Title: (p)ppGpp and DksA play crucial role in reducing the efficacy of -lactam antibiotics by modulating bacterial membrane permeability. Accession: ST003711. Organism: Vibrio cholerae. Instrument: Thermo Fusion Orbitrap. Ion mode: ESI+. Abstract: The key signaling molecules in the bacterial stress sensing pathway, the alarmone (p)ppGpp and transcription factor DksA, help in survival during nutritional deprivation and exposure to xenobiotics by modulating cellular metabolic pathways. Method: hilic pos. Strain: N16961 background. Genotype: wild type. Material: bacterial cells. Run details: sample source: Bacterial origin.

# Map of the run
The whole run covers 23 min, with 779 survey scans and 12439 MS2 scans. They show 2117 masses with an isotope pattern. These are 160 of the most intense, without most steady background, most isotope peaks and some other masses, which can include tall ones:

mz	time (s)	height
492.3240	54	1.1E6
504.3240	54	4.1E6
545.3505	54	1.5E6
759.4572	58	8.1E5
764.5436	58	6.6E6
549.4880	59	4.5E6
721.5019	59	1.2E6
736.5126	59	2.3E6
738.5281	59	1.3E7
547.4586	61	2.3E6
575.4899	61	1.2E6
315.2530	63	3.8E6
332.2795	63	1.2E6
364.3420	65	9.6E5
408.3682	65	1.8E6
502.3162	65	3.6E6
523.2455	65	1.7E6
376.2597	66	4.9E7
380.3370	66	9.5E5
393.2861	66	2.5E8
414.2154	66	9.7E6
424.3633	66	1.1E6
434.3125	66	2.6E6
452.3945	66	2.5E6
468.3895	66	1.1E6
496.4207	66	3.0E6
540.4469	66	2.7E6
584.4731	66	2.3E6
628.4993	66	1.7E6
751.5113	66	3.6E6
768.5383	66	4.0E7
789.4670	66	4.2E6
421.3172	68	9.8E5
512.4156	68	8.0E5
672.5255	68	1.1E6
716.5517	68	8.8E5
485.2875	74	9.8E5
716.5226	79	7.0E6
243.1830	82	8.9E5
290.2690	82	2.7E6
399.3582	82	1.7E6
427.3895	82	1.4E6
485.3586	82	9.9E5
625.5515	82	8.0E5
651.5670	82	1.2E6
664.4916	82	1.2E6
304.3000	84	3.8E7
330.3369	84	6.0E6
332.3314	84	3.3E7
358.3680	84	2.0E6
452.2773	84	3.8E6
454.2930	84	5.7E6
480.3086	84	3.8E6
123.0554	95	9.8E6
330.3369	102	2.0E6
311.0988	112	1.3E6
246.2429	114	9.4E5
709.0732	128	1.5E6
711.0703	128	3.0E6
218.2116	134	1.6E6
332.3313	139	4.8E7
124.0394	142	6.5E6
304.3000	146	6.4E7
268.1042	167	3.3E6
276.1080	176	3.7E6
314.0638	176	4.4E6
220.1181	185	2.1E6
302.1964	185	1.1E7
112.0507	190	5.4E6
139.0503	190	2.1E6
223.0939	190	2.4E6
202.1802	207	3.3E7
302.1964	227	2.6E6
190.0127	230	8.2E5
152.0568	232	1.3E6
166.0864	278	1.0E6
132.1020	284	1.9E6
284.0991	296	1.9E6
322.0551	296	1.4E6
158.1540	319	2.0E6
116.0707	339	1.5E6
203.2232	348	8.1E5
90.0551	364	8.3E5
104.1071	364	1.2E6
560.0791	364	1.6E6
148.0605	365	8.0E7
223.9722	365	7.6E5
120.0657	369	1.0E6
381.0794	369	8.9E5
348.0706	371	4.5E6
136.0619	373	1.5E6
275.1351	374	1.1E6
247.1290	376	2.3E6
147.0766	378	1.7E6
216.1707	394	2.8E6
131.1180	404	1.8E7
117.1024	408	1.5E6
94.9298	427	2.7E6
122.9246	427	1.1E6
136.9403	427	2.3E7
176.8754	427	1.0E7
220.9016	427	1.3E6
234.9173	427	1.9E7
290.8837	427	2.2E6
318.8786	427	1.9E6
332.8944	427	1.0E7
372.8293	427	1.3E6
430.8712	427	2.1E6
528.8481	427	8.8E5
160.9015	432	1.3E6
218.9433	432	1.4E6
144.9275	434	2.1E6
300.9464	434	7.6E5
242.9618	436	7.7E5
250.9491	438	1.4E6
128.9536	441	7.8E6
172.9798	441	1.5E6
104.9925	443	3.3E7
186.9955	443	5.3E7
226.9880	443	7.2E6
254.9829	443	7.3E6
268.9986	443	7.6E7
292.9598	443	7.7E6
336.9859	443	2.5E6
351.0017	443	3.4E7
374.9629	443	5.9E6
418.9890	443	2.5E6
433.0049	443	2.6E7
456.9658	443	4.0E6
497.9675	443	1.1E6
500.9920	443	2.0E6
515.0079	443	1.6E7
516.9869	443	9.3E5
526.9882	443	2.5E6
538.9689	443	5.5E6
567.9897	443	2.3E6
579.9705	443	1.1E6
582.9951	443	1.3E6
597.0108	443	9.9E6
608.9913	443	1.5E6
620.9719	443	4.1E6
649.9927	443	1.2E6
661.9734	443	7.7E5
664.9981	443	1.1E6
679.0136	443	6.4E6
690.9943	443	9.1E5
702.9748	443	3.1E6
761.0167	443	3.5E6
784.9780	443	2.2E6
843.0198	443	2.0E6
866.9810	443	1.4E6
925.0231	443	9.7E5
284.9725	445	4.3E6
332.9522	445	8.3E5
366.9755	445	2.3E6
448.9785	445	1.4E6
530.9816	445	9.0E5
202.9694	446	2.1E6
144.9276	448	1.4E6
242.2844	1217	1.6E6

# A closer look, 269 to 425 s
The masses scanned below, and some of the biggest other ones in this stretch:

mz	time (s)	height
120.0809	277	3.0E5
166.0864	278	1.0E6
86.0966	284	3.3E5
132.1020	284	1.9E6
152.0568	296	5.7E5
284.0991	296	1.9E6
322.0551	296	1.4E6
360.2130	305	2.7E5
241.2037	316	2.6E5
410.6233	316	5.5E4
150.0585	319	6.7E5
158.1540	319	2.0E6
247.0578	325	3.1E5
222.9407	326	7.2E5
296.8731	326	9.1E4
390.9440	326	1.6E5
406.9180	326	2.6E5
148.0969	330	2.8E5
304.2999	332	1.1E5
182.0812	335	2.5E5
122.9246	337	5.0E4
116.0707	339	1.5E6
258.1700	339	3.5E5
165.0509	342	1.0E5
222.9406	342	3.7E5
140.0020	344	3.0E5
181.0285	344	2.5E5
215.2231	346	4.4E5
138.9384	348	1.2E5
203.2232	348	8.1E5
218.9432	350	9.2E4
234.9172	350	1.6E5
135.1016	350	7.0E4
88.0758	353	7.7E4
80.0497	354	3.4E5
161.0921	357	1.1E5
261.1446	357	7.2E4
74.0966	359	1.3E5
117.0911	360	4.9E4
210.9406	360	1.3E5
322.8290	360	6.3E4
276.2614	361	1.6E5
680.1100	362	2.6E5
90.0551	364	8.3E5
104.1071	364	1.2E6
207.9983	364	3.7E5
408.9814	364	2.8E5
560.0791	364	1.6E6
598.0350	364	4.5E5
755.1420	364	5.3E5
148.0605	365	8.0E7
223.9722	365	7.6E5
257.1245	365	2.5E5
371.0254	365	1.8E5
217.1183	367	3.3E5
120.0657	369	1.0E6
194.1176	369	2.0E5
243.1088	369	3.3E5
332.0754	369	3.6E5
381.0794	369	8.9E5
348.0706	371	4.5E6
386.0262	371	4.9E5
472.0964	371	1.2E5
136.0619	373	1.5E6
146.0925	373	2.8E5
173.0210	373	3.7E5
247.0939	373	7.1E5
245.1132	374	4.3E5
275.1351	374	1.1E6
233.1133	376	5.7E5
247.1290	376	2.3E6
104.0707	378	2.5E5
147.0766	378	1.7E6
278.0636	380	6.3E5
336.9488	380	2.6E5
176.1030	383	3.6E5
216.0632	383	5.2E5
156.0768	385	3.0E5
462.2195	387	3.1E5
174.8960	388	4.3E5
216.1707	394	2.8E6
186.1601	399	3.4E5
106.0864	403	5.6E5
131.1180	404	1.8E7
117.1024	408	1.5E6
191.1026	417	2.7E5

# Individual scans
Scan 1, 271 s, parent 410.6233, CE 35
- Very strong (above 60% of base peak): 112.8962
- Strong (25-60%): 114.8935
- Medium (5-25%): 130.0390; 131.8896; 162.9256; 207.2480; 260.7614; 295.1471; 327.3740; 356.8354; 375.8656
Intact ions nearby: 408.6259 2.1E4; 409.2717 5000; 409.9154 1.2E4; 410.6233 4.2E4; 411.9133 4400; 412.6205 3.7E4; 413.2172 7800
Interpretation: Reads as inorganic or metal-containing ion. This scan alone may not settle the call. (p = 0.78)

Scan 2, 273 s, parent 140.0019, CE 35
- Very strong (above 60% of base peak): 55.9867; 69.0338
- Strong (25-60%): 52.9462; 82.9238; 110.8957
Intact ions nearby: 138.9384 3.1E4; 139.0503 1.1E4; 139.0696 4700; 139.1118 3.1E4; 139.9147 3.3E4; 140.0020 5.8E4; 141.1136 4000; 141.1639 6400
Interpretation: Reads as inorganic or metal-containing ion. (p = 0.65)

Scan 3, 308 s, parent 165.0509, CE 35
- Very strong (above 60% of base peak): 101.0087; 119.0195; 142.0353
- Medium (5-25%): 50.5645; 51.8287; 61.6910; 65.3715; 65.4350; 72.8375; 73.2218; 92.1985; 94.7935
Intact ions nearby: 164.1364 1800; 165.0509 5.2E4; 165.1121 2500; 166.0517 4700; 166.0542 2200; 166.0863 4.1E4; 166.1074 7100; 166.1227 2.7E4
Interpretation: Reads as magnesium adduct ion (MgC6H9N2O2+). (p = 0.65)

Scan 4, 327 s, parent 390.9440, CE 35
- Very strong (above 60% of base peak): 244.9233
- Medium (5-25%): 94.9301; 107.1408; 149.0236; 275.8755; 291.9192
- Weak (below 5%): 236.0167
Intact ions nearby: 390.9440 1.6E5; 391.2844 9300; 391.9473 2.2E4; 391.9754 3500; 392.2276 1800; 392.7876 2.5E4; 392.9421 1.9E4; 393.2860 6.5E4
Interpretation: Reads as inorganic or metal-containing ion. (p = 0.65)

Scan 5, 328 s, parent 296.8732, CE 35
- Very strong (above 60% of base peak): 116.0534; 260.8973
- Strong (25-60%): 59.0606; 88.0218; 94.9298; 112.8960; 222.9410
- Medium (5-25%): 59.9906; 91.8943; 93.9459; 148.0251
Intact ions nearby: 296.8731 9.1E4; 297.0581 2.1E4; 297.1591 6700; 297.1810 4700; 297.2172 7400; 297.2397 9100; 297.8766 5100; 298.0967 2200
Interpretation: Neutral losses: HCl to 260.8973. By mass alone: 59.0606 C2H7N2+.

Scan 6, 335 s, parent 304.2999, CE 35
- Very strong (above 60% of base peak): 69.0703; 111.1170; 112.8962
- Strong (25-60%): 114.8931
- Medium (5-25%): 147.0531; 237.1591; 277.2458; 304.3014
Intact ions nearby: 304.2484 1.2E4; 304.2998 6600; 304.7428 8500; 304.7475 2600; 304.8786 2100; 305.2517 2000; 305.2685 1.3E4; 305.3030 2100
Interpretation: Ion formula C21H38N+; adduct and structure open. This scan alone may not settle the call. Much of the strong signal is not assigned to this ion. The spectrum may be mixed.

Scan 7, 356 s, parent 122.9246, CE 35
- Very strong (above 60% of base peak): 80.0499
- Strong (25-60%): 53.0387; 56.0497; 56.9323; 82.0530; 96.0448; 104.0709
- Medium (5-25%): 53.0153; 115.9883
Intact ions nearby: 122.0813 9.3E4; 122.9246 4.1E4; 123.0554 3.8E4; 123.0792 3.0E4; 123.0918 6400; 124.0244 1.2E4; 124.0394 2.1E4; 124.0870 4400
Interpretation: Not annotated. The spectrum may be mixed.

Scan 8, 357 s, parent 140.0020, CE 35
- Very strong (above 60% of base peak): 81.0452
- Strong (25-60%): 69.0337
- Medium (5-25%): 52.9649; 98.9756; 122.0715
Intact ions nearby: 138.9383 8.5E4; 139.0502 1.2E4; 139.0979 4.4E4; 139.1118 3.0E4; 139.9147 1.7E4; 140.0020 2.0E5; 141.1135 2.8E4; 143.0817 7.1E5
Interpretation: Unassigned.

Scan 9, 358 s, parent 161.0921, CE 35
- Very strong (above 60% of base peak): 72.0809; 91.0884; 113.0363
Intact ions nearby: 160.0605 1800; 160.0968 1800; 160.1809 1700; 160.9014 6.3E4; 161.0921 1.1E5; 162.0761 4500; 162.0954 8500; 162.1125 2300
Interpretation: Ion C6H13N2O3+, likely [M+H]+ of C6H12N2O3; structure open.

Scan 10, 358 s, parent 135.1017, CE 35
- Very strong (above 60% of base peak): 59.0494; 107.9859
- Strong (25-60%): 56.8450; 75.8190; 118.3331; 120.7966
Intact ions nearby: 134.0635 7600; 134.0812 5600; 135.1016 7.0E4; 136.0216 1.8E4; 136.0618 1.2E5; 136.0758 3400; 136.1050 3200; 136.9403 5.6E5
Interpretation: Ion formula C6H15O3+; adduct and structure open. This scan alone may not settle the call. Much of the strong signal is not assigned to this ion.

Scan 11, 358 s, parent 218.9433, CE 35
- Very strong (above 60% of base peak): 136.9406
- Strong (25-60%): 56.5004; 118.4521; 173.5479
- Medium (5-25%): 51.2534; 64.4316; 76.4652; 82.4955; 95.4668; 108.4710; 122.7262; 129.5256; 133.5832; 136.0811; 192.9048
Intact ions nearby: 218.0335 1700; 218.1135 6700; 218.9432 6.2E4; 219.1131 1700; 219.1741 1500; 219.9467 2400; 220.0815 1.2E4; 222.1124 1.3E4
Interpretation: Reads as inorganic or metal-containing ion. This scan alone may not settle the call. (p = 0.78)

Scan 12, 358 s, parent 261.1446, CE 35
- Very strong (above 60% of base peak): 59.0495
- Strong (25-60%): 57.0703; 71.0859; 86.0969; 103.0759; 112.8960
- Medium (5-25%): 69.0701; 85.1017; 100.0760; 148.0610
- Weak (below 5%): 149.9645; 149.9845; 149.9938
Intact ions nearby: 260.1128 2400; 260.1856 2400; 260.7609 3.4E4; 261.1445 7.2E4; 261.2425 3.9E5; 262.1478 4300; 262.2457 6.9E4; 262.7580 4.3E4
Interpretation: Ion C11H21N2O5+, likely [M+H]+ of C11H20N2O5; structure open. (p = 0.88) Likely class: Carboxylic acids and derivatives. The spectrum may be mixed.
Possible structures for C11H20N2O5 [M+H]+ (probability): Isoleucylglutamate, CCC(C)C(N)C(=O)NC(CCC(=O)O)C(=O)O (15%) | Leu-Glu, CC(C)CC(N)C(=O)NC(CCC(=O)O)C(=O)O (14%) | none of these (71%)
Peaks: 57.0703 C4H9+ | 59.0495 C3H7O+ | 69.0701 C5H9+ loss of C6H12N2O5 | 71.0859 C5H11+ loss of C6H10N2O5 | 85.1017 C6H13+ loss of C5H8N2O5 | 86.0969 C5H12N+ loss of C6H9NO5 | 100.0760 C5H10NO+ loss of C6H11NO4 | 103.0759 C5H11O2+ loss of C6H10N2O3 | 148.0610 C5H10NO4+ loss of C6H11NO

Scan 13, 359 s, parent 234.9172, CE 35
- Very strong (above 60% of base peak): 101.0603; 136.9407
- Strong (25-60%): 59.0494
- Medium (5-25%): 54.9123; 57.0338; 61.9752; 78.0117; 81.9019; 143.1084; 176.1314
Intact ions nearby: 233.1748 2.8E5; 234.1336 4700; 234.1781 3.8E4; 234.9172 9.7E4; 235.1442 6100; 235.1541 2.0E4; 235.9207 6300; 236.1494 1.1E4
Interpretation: Neutral losses: H3PO4 to 136.9407.

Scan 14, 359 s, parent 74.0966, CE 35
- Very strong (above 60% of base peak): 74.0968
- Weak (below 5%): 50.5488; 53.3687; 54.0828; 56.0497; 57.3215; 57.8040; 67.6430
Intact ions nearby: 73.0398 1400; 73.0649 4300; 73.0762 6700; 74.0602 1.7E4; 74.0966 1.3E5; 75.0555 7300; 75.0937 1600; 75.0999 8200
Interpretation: Ion formula C4H12N+; adduct and structure open. This scan alone may not settle the call.

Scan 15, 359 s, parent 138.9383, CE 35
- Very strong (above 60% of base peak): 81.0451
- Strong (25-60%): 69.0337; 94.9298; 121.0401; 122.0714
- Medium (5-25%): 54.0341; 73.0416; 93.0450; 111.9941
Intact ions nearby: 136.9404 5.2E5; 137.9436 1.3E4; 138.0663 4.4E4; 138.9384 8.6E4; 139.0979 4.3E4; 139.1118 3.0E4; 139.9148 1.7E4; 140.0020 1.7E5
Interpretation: No annotation. The spectrum may be mixed.

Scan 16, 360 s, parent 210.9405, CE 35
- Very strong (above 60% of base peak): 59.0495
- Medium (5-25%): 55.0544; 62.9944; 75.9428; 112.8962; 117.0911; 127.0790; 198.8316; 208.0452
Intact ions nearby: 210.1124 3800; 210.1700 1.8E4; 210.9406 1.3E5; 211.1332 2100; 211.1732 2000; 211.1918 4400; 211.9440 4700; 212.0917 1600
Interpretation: No annotation.

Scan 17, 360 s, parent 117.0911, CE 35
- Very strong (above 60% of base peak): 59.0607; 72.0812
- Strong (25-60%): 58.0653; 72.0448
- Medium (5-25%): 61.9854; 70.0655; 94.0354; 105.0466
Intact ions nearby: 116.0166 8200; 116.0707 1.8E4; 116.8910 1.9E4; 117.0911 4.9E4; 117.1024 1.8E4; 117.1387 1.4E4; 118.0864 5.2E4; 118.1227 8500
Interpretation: By mass alone: 72.0812 C4H10N+, 72.0448 C3H6NO+, 70.0655 C4H8N+, 59.0607 C2H7N2+, 58.0653 C3H8N+. The spectrum may be mixed.

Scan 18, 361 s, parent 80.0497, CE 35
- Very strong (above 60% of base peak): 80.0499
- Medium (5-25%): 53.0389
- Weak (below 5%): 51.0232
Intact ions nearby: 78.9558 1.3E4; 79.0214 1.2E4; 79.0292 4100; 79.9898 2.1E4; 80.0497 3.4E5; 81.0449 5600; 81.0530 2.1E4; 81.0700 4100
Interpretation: Ion formula C5H6N+; adduct and structure open. (p = 0.99).
Peaks: 51.0232 C4H3+ loss of CH3N | 53.0389 C4H5+ loss of HCN | 80.0499 precursor

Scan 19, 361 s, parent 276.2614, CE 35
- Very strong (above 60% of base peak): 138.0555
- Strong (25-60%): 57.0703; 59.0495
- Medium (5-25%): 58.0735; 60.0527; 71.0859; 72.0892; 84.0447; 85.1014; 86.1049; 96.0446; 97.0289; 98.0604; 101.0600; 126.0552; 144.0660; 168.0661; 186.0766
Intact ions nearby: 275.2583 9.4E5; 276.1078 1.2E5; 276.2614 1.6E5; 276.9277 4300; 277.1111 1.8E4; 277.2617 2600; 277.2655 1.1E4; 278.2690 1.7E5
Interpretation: Ion formula C16H35O3+; adduct and structure open. The selected precursor is its M+1 isotope peak.

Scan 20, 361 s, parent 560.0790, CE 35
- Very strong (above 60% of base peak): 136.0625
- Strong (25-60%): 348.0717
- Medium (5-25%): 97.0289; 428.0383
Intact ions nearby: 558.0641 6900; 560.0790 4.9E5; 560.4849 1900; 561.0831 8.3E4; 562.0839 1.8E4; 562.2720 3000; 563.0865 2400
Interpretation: Adenosine 5'-diphosphoribose, Nc1ncnc2c1ncn2C1OC(COP(=O)(O)OP(=O)(O)OCC(O)C(O)C(O)C=O)C(O)C1O or a close isomer (C15H23N5O14P2, [M+H]+). (p = 1.00). Likely class: Purine nucleotides.
Possible structures for C15H23N5O14P2 [M+H]+ (probability): Adenosine 5'-diphosphoribose, Nc1ncnc2c1ncn2C1OC(COP(=O)(O)OP(=O)(O)OCC2OC(O)C(O)C2O)C(O)C1O (13%) | none of these (87%)
Peaks: 97.0289 C5H5O2+ | 136.0625 C5H6N5+ | 428.0383 C10H16N5O10P2+ loss of C5H8O4

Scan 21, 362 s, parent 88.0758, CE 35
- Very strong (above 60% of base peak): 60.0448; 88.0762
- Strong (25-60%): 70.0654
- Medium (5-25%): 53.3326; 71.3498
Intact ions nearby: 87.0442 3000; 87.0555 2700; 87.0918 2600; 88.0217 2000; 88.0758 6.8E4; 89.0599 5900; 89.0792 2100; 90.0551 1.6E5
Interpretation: Ion C4H10NO+, likely [M+H]+ of C4H9NO; structure open. (p = 0.95).
Possible structures for C4H9NO [M+H]+ (probability): N-ethylacetamide, CCNC(C)=O (12%) | none of these (88%)
Peaks: 60.0448 C2H6NO+ loss of C2H4 | 70.0654 C4H8N+ loss of H2O | 88.0762 precursor

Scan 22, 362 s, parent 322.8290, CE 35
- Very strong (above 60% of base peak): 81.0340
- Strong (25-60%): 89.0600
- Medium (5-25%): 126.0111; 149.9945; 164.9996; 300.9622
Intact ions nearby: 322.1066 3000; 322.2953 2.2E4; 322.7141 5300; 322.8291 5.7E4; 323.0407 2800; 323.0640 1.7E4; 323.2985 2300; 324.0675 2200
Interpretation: By mass alone: 89.0600 C4H9O2+, 81.0340 C5H5O+. Often a marker: 89.0600 (polyethylene glycol unit); isomers are possible.

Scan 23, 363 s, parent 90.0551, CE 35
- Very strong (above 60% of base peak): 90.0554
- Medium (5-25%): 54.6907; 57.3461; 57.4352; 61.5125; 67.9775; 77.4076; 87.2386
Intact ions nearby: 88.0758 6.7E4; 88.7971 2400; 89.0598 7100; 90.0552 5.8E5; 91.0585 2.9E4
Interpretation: Ion formula C3H8NO2+; adduct and structure open. This scan alone may not settle the call.

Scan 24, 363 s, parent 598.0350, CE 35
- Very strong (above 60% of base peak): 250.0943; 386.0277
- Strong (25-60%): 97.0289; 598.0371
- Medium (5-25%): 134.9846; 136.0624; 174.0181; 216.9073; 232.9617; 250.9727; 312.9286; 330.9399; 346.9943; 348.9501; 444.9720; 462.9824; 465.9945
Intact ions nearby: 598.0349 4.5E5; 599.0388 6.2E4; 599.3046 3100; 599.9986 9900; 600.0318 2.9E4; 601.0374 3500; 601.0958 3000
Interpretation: Appears at about the same time as scan 20, and together they fit one molecule, C15H23N5O14P2, as [M+H]+ there and [M+K]+ here. So this ion is probably C15H23KN5O14P2+.
Possible structures for C15H23N5O14P2 [M+K]+ (probability): Adenosine 5'-diphosphoribose, Nc1ncnc2c1ncn2C1OC(COP(=O)(O)OP(=O)(O)OCC2OC(O)C(O)C2O)C(O)C1O (10%) | none of these (90%)
Peaks: 97.0289 C5H5O2+ | 136.0624 C5H6N5+ | 250.0943 C10H12N5O3+ | 312.9286 C5H8KO9P2+ | 465.9945 C10H15KN5O10P2+ loss of C5H8O4 | 598.0371 precursor

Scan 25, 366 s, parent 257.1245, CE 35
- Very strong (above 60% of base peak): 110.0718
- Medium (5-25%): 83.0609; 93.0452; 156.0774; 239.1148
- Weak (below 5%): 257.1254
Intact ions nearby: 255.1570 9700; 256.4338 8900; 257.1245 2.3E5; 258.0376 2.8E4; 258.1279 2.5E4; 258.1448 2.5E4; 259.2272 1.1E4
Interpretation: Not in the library, but it fragments like Ser-His (NC(CO)C(=O)NC(Cc1cnc[nH]1)C(=O)O) offset by +14.0157 = +CH2. That gives C10H16N4O4 ([M+H]+). The link is tentative.
Peaks: 83.0609 C4H7N2+ loss of C6H10N2O4 | 93.0452 C5H5N2+ loss of C5H12N2O4 | 110.0718 C5H8N3+ loss of C5H9NO4 | 156.0774 C6H10N3O2+ loss of C4H7NO2 | 239.1148 C10H15N4O3+ loss of H2O | 257.1254 precursor

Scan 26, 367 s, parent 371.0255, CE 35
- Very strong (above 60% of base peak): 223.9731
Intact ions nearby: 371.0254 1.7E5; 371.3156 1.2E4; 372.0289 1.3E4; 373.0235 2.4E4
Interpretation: Reads as inorganic or metal-containing ion. This scan alone may not settle the call. (p = 0.78)

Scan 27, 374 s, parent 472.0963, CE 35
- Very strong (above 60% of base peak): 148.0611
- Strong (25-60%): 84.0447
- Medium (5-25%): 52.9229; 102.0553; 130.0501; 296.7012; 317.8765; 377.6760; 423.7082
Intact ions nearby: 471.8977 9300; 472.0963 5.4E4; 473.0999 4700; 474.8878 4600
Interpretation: Candidate ion formulas, none certain: C14H23N3O13P+, score 0.28. By mass alone: 148.0611 C5H10NO4+, 130.0501 C5H8NO3+, 102.0553 C4H8NO2+, 84.0447 C4H6NO+. Often a marker: 84.0447 (glutamate or glutamine fragment); isomers are possible.

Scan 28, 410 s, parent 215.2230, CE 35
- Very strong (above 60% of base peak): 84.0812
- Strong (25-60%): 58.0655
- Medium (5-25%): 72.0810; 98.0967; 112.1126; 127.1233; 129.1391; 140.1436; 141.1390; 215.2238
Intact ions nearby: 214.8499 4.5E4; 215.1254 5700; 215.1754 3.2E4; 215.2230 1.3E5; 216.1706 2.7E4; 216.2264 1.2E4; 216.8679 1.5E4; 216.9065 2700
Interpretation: Ion C11H27N4+, likely [M+H]+ of C11H26N4; structure open. (p = 0.97). Likely class: Organonitrogen compounds.
Possible structures for C11H26N4 [M+H]+ (probability): C=NCCCNCCCCNCCCN (23%) | 1,4,8,12-tetrazacyclopentadecane, C1CNCCCNCCNCCCNC1 (6%) | 1,4,7,11-tetrazacyclopentadecane, C1CCNCCNCCNCCCNC1 (4%) | none of these (67%)
Peaks: 58.0655 C3H8N+ loss of C8H19N3 | 72.0810 C4H10N+ loss of C7H17N3 | 84.0812 C5H10N+ loss of C6H17N3 | 98.0967 C6H12N+ loss of C5H15N3 | 112.1126 C7H14N+ loss of C4H13N3 | 127.1233 C7H15N2+ loss of C4H12N2 | 129.1391 C7H17N2+ loss of C4H10N2 | 140.1436 C9H18N+ loss of C2H9N3 | 141.1390 C8H17N2+ loss of C3H10N2 | 215.2238 precursor

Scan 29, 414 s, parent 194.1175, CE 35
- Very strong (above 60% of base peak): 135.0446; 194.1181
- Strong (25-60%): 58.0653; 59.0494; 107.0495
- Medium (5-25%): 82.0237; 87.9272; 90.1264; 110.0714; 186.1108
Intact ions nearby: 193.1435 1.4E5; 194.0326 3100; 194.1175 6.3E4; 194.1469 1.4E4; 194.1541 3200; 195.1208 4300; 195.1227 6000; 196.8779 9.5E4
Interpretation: Ion formula C11H16NO2+; adduct and structure open. (p = 1.00).
Possible structures for C11H16NO2 [M]+ (probability): (4-carboxyphenyl)methyl-trimethylazanium, C[N+](C)(C)Cc1ccc(C(=O)O)cc1 (33%) | none of these (67%)
Peaks: 58.0653 C3H8N+ loss of C8H8O2 | 59.0494 C3H7O+ loss of C8H9NO | 107.0495 C7H7O+ loss of C4H9NO | 135.0446 C8H7O2+ loss of C3H9N | 194.1181 precursor

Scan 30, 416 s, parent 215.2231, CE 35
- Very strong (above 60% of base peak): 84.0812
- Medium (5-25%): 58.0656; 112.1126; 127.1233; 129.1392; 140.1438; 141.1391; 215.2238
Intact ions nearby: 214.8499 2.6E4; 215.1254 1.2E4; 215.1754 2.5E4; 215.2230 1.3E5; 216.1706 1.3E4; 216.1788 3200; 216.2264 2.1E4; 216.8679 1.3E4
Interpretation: Ion C11H27N4+, likely [M+H]+ of C11H26N4; structure open. (p = 0.98). Likely class: Organonitrogen compounds.
Possible structures for C11H26N4 [M+H]+ (probability): C=NCCCNCCCCNCCCN (23%) | 1,4,8,12-tetrazacyclopentadecane, C1CNCCCNCCNCCCNC1 (6%) | 1,4,7,11-tetrazacyclopentadecane, C1CCNCCNCCNCCCNC1 (4%) | none of these (67%)
Peaks: 58.0656 C3H8N+ loss of C8H19N3 | 84.0812 C5H10N+ loss of C6H17N3 | 112.1126 C7H14N+ loss of C4H13N3 | 127.1233 C7H15N2+ loss of C4H12N2 | 129.1392 C7H17N2+ loss of C4H10N2 | 140.1438 C9H18N+ loss of C2H9N3 | 141.1391 C8H17N2+ loss of C3H10N2 | 215.2238 precursor

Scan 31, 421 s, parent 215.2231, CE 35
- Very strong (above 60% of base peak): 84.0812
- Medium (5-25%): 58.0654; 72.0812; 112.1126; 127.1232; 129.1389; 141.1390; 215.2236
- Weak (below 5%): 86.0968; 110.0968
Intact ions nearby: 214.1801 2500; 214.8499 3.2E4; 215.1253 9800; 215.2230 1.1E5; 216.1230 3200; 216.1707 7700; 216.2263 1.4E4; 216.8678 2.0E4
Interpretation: Ion C11H27N4+, likely [M+H]+ of C11H26N4; structure open. (p = 0.98). Likely class: Organonitrogen compounds.
Possible structures for C11H26N4 [M+H]+ (probability): C=NCCCNCCCCNCCCN (23%) | 1,4,8,12-tetrazacyclopentadecane, C1CNCCCNCCNCCCNC1 (6%) | 1,4,7,11-tetrazacyclopentadecane, C1CCNCCNCCNCCCNC1 (4%) | none of these (67%)
Peaks: 58.0654 C3H8N+ loss of C8H19N3 | 72.0812 C4H10N+ loss of C7H17N3 | 84.0812 C5H10N+ loss of C6H17N3 | 86.0968 C5H12N+ loss of C6H15N3 | 110.0968 C7H12N+ | 112.1126 C7H14N+ loss of C4H13N3 | 127.1232 C7H15N2+ loss of C4H12N2 | 129.1389 C7H17N2+ loss of C4H10N2 | 141.1390 C8H17N2+ loss of C3H10N2 | 215.2236 precursor

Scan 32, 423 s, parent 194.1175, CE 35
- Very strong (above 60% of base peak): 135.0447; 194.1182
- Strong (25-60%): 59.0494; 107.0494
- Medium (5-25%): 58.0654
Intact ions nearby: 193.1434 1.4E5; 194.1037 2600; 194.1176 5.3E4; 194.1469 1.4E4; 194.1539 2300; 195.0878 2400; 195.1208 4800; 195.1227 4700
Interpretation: Ion formula C11H16NO2+; adduct and structure open. (p = 1.00).
Possible structures for C11H16NO2 [M]+ (probability): (4-carboxyphenyl)methyl-trimethylazanium, C[N+](C)(C)Cc1ccc(C(=O)O)cc1 (33%) | none of these (67%)
Peaks: 58.0654 C3H8N+ loss of C8H8O2 | 59.0494 C3H7O+ loss of C8H9NO | 107.0494 C7H7O+ loss of C4H9NO | 135.0447 C8H7O2+ loss of C3H9N | 194.1182 precursor

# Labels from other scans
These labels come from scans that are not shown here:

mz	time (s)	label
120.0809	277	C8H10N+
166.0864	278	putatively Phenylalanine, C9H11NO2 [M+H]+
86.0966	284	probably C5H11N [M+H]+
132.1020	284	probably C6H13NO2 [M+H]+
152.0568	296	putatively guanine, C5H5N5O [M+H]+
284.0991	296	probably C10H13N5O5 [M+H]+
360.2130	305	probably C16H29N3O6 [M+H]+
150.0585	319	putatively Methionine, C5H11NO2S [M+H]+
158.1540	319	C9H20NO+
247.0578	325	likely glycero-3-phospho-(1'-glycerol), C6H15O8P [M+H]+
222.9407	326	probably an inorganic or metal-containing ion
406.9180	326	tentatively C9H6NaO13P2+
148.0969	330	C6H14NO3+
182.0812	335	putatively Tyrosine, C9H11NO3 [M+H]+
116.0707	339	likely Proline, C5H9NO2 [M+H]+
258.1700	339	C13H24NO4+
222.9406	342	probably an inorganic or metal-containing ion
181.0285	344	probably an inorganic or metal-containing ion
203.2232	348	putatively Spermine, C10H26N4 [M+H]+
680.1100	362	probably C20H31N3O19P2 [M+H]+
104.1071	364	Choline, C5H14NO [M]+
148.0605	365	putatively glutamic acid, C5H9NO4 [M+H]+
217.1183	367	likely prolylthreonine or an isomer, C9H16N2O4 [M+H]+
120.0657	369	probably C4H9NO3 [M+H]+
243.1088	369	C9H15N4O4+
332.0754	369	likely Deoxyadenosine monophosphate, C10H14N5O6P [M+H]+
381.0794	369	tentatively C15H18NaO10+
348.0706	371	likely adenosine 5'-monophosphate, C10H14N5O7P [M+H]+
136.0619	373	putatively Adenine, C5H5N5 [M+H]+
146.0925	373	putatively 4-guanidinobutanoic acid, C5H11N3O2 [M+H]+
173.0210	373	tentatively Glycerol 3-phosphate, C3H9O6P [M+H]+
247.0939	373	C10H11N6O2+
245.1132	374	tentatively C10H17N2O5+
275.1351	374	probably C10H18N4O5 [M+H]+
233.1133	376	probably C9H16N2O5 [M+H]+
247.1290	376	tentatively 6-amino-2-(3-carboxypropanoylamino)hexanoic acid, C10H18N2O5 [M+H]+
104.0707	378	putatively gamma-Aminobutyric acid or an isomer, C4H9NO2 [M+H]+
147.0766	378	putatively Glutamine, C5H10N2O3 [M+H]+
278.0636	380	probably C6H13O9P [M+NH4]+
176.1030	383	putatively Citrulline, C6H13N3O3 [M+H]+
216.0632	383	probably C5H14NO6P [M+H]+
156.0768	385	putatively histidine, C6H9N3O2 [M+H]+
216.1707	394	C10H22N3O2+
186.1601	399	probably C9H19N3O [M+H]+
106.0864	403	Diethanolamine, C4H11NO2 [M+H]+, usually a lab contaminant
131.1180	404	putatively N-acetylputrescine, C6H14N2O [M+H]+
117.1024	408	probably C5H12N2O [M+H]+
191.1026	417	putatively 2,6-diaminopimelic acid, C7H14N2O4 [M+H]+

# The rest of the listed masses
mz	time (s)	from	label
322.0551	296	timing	probably [M+K]+ of the molecule that gives 284.0991 (C10H13N5O5)
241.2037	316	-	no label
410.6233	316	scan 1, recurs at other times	probably an inorganic or metal-containing ion (perhaps background, or a peak's tail)
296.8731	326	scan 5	no label
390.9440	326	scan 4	probably an inorganic or metal-containing ion
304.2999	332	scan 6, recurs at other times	probably C21H38N+ (the spectrum may be mixed) (perhaps background, or a peak's tail)
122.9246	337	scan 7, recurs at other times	no label (perhaps background, or a peak's tail)
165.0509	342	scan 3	probably a magnesium adduct ion
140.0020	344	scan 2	probably an inorganic or metal-containing ion
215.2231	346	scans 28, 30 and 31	probably C11H26N4 [M+H]+
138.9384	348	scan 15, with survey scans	probably an isotope peak of 136.9403
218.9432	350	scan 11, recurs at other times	probably an inorganic or metal-containing ion (perhaps background, or a peak's tail)
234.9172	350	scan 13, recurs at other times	no label (perhaps background, or a peak's tail)
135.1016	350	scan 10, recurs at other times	probably C6H15O3+ (the spectrum may be mixed) (perhaps background, or a peak's tail)
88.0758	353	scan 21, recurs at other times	probably C4H9NO [M+H]+ (perhaps background, or a peak's tail)
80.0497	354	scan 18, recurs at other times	C5H6N+ (perhaps background, or a peak's tail)
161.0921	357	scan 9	probably C6H12N2O3 [M+H]+
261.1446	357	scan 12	probably C11H20N2O5 [M+H]+ (the spectrum may be mixed)
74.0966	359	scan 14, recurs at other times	probably C4H12N+ (perhaps background, or a peak's tail)
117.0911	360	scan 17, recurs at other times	no label (perhaps background, or a peak's tail)
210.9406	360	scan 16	no label
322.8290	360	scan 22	no label
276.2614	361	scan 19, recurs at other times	perhaps an isotope peak of C16H35O3+ (perhaps background, or a peak's tail)
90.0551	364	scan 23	probably C3H8NO2+
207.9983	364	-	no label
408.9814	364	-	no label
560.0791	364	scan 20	Adenosine 5'-diphosphoribose or an isomer, C15H23N5O14P2 [M+H]+
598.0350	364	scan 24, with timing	probably [M+K]+ of the molecule that gives 560.0791 (Adenosine 5'-diphosphoribose or an isomer)
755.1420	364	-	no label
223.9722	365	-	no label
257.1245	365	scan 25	probably C10H16N4O4 [M+H]+
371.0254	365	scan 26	probably an inorganic or metal-containing ion
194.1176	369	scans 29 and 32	C11H16NO2+
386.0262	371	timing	probably [M+K]+ of the molecule that gives 348.0706 (likely adenosine 5'-monophosphate)
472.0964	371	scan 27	no label
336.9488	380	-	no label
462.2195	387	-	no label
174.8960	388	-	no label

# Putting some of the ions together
- At 296 s, 2 masses probably come from one molecule, C10H13N5O5: 284.0991 [M+H]+ and 322.0551 [M+K]+.
- At 364 s, 2 masses probably come from one molecule, Adenosine 5'-diphosphoribose or an isomer (C15H23N5O14P2): 560.0791 [M+H]+ and 598.0350 [M+K]+.
- At 371 s, 2 masses probably come from one molecule, likely adenosine 5'-monophosphate (C10H14N5O7P): 348.0706 [M+H]+ and 386.0262 [M+K]+.